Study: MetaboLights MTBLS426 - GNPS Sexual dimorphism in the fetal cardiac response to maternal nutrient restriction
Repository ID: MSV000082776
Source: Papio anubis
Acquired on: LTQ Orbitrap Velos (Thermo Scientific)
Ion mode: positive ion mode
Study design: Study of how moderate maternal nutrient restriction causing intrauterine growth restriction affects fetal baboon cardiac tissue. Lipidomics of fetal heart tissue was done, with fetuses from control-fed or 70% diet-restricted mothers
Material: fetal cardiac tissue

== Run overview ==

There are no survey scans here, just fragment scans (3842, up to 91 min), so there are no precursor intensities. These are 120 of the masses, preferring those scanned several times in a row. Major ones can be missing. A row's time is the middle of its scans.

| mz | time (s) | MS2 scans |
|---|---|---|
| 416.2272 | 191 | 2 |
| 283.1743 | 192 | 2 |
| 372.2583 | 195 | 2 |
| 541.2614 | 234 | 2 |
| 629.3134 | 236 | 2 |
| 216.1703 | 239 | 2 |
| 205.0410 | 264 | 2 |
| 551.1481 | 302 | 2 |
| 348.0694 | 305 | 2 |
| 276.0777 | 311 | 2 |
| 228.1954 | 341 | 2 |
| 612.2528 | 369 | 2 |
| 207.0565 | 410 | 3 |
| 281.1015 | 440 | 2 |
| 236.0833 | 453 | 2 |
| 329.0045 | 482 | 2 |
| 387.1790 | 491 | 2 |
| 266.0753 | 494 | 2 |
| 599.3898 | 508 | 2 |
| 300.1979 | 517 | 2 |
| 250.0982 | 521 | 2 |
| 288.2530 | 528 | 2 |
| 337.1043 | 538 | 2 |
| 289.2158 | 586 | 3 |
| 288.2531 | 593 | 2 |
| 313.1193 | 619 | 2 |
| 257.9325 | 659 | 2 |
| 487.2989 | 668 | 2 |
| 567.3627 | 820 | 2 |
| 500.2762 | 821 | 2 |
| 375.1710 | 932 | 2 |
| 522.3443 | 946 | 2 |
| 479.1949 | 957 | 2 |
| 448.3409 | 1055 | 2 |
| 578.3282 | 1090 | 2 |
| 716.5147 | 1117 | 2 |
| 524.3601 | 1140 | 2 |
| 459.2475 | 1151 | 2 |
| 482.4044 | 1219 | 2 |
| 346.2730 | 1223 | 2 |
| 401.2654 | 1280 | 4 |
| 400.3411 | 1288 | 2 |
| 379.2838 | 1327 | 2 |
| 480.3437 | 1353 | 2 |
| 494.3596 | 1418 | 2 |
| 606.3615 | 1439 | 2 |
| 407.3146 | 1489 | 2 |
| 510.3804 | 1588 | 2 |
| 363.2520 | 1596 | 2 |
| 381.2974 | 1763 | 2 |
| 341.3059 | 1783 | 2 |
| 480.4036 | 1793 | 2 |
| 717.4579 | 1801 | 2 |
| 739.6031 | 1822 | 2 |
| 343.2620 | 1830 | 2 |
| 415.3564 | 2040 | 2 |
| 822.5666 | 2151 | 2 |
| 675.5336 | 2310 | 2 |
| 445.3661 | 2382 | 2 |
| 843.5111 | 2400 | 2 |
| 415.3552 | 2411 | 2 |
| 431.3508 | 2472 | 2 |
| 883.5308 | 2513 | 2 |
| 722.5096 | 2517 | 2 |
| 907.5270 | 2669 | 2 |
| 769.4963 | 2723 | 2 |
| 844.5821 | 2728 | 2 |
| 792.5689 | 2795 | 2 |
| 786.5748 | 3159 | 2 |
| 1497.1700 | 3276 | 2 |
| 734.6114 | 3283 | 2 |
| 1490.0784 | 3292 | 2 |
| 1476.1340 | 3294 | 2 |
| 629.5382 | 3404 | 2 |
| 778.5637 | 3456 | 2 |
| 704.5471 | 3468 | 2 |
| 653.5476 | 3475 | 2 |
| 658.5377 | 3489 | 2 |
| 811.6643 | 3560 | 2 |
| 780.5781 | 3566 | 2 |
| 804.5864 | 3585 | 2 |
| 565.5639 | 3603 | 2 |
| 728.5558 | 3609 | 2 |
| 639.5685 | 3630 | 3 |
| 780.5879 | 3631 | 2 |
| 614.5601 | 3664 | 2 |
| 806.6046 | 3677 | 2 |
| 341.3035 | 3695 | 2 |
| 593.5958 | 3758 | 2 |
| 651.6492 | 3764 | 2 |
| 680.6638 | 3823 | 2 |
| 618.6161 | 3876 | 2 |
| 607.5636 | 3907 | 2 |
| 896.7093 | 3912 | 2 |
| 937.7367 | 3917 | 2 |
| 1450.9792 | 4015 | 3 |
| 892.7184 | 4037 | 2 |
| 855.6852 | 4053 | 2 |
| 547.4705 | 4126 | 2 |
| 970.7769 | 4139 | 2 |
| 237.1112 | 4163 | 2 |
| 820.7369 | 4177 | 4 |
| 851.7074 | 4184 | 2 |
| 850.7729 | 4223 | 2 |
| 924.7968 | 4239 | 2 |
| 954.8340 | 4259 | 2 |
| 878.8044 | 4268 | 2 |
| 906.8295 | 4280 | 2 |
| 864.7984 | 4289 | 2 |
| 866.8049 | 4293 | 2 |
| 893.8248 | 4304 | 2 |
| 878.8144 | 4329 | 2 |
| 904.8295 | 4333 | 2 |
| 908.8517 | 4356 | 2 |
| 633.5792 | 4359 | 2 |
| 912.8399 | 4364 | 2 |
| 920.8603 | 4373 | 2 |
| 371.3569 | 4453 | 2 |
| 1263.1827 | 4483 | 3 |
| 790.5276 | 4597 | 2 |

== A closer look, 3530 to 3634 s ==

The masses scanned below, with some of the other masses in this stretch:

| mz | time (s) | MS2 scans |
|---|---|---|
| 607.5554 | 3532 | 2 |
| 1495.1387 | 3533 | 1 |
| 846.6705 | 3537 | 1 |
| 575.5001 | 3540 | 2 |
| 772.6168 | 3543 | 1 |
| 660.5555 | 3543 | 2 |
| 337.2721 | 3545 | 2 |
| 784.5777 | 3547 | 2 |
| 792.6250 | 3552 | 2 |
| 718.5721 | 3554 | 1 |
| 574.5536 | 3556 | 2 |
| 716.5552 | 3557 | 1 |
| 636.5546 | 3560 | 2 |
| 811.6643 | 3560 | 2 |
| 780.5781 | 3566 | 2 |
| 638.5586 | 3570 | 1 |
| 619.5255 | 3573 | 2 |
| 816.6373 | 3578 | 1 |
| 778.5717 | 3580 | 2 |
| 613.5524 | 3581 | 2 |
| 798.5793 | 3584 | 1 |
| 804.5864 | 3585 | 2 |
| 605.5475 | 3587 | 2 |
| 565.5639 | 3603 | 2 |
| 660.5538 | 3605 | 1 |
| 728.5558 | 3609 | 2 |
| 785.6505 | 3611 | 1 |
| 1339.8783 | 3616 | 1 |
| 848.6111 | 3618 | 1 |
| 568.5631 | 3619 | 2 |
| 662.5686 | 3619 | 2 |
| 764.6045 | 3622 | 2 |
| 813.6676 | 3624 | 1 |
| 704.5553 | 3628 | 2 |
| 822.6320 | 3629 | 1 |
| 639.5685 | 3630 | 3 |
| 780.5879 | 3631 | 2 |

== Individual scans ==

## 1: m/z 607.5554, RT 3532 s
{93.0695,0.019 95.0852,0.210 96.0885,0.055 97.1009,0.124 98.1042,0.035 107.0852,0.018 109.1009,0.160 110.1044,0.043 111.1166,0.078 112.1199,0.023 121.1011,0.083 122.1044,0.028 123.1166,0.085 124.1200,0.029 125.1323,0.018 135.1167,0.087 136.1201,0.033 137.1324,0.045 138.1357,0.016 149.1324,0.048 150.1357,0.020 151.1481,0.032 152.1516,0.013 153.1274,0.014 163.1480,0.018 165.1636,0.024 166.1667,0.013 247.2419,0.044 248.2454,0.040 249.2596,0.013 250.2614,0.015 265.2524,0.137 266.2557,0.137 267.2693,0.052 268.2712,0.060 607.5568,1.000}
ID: Ion formula probably C39H73O4+.

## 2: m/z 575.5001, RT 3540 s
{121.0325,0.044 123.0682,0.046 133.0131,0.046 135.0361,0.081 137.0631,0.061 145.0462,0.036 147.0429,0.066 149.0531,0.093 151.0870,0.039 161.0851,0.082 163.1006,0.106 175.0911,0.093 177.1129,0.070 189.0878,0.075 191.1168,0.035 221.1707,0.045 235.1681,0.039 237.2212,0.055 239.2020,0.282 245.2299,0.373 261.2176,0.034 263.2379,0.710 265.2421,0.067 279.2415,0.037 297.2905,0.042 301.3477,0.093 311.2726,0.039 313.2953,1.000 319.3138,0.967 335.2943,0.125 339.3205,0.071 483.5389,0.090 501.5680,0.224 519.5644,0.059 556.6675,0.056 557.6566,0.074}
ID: Ion formula probably C37H67O4+. Much of the strong signal is not assigned to this ion.

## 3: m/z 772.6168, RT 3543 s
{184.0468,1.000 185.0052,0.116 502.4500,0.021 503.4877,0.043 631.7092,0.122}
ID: Ion formula probably C44H87NO7P+.

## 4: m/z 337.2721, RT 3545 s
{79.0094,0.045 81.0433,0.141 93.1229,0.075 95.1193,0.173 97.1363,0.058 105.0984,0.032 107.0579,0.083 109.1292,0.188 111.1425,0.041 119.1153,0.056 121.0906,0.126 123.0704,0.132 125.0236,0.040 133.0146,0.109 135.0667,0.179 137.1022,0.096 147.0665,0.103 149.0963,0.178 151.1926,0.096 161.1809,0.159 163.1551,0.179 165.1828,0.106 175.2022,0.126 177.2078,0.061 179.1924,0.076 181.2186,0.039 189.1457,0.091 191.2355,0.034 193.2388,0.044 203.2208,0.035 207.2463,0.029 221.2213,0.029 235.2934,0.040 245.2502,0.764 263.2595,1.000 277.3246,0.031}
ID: Ion formula C21H37O3+; adduct and structure open. A better scan would help confirm this. Much of the strong signal is not assigned to this ion.

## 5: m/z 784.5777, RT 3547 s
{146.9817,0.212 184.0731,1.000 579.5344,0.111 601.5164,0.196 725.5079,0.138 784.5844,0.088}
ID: Ion formula probably C42H84NNaO8P+.
Peak assignments: 146.9817 C2H5NaO4P+ | 725.5079 C39H75NaO8P+ (C3H9N lost) | 784.5844 C42H84NNaO8P+ (precursor)

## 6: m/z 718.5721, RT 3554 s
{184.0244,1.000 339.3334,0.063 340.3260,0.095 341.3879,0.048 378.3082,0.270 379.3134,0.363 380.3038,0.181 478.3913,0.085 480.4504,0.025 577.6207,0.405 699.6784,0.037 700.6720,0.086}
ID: Ion formula probably C40H81NO7P+. A better scan would help confirm this.

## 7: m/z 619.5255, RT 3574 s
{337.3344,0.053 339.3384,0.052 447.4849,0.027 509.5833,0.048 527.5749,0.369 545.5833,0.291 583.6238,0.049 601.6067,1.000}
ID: Reads as inorganic or metal-containing ion.

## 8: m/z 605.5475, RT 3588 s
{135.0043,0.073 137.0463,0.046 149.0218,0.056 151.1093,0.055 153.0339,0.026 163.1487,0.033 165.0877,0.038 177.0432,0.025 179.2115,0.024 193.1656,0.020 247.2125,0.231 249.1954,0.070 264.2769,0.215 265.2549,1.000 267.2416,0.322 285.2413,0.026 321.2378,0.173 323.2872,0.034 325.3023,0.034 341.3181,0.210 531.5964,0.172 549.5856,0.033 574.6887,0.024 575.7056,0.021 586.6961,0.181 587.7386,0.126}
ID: Ion formula probably C39H73O4+.

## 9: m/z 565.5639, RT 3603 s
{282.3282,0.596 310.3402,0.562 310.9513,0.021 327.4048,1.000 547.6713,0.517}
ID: Ion formula C36H73N2O2+; adduct and structure open. A better scan would help confirm this.

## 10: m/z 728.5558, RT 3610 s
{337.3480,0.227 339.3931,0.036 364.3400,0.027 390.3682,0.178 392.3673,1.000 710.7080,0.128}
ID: Ion formula C41H79NO7P+; adduct and structure open. A better scan would help confirm this.

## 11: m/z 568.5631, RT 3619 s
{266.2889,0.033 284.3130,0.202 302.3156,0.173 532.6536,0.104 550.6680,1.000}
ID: Ion formula probably C36H74NO3+. Much of the strong signal is not assigned to this ion.

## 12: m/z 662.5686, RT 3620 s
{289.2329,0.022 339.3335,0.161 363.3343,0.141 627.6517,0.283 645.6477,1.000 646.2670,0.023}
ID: Reads as inorganic or metal-containing ion.

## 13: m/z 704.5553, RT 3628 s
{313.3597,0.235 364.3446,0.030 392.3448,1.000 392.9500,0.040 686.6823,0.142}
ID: Ion formula C39H79NO7P+; adduct and structure open. A better scan would help confirm this.

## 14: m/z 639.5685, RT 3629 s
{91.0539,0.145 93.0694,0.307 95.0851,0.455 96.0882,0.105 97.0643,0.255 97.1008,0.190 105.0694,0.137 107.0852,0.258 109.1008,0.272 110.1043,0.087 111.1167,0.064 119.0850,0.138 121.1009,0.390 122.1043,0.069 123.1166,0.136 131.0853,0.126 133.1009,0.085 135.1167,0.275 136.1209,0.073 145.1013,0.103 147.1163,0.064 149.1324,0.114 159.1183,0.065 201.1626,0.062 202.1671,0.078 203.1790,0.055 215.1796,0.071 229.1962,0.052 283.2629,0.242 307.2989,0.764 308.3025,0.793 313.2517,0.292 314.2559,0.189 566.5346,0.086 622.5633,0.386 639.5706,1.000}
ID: Ion formula probably C43H75O3+. A better scan would help confirm this.
Peak assignments: 91.0539 C7H7+ | 93.0694 C7H9+ | 95.0851 C7H11+ | 97.0643 C6H9O+ | 97.1008 C7H13+ | 105.0694 C8H9+ | 107.0852 C8H11+ | 109.1008 C8H13+ | 111.1167 C8H15+ | 119.0850 C9H11+ | 121.1009 C9H13+ | 123.1166 C9H15+ | 131.0853 C10H11+ | 133.1009 C10H13+ | 135.1167 C10H15+ | 145.1013 C11H13+ | 147.1163 C11H15+ | 149.1324 C11H17+ | 201.1626 C15H21+ | 203.1790 C15H23+ | 215.1796 C16H23+ | 283.2629 C18H35O2+ | 307.2989 C21H39O+ | 313.2517 C22H33O+ | 639.5706 C43H75O3+ (precursor)

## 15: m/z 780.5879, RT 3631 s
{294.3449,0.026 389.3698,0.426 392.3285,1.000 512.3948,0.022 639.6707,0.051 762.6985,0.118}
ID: Ion formula probably C45H83NO7P+. Likely class: Glycerophospholipids.

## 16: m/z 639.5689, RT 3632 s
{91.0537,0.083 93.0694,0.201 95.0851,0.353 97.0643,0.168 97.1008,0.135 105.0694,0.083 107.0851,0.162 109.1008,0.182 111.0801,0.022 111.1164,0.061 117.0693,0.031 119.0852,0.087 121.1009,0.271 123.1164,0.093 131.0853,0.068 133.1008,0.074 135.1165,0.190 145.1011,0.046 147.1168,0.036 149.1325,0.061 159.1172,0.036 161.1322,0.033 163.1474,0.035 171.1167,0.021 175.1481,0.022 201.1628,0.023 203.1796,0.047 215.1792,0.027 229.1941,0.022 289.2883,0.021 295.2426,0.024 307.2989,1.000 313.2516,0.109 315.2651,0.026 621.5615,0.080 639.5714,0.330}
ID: Ion formula probably C43H75O3+.
Peak assignments: 91.0537 C7H7+ | 93.0694 C7H9+ | 95.0851 C7H11+ | 97.0643 C6H9O+ | 97.1008 C7H13+ | 105.0694 C8H9+ | 107.0851 C8H11+ | 109.1008 C8H13+ | 111.1164 C8H15+ | 119.0852 C9H11+ | 121.1009 C9H13+ | 123.1164 C9H15+ | 131.0853 C10H11+ | 133.1008 C10H13+ | 135.1165 C10H15+ | 145.1011 C11H13+ | 149.1325 C11H17+ | 203.1796 C15H23+ | 307.2989 C21H39O+ | 313.2516 C22H33O+ | 621.5615 C43H73O2+ (H2O lost) | 639.5714 C43H75O3+ (precursor)

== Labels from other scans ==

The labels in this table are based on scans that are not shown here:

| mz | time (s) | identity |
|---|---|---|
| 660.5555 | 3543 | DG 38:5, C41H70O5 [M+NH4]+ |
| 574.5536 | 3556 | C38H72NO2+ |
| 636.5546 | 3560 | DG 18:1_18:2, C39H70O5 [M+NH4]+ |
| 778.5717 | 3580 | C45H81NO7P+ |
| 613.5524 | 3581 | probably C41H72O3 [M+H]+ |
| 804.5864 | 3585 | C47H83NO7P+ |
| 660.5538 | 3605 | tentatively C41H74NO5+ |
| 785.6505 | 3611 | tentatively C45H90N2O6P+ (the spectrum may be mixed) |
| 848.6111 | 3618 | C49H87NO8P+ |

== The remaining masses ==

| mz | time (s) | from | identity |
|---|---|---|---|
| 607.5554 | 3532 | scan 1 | perhaps an isotope peak of C39H73O4+ |
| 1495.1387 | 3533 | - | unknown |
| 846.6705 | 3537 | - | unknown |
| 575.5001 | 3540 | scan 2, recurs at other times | tentatively C37H67O4+ (the spectrum may be mixed) (perhaps background, or a peak's tail) |
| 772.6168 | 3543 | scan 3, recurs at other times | tentatively C44H87NO7P+ (perhaps background, or a peak's tail) |
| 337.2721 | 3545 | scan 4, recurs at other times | probably C21H37O3+ (the spectrum may be mixed) (perhaps background, or a peak's tail) |
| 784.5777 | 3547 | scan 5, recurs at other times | tentatively C42H84NNaO8P+ (perhaps background, or a peak's tail) |
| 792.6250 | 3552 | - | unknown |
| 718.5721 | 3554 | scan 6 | tentatively C40H81NO7P+ |
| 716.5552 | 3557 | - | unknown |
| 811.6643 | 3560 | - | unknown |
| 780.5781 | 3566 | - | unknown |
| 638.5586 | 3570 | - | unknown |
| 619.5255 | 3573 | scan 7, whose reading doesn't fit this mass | unknown |
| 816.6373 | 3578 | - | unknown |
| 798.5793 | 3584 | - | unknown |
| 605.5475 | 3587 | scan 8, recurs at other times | tentatively C39H73O4+ (perhaps background, or a peak's tail) |
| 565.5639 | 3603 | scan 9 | probably C36H73N2O2+ |
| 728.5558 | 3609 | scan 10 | probably C41H79NO7P+ |
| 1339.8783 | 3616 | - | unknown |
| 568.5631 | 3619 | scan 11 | tentatively C36H74NO3+ (the spectrum may be mixed) |
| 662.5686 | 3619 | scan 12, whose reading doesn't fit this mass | unknown |
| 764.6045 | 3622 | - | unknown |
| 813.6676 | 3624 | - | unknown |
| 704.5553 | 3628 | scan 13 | probably C39H79NO7P+ |
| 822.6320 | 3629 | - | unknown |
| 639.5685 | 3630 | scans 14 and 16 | tentatively C43H75O3+ |
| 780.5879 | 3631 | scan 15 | tentatively C45H83NO7P+ |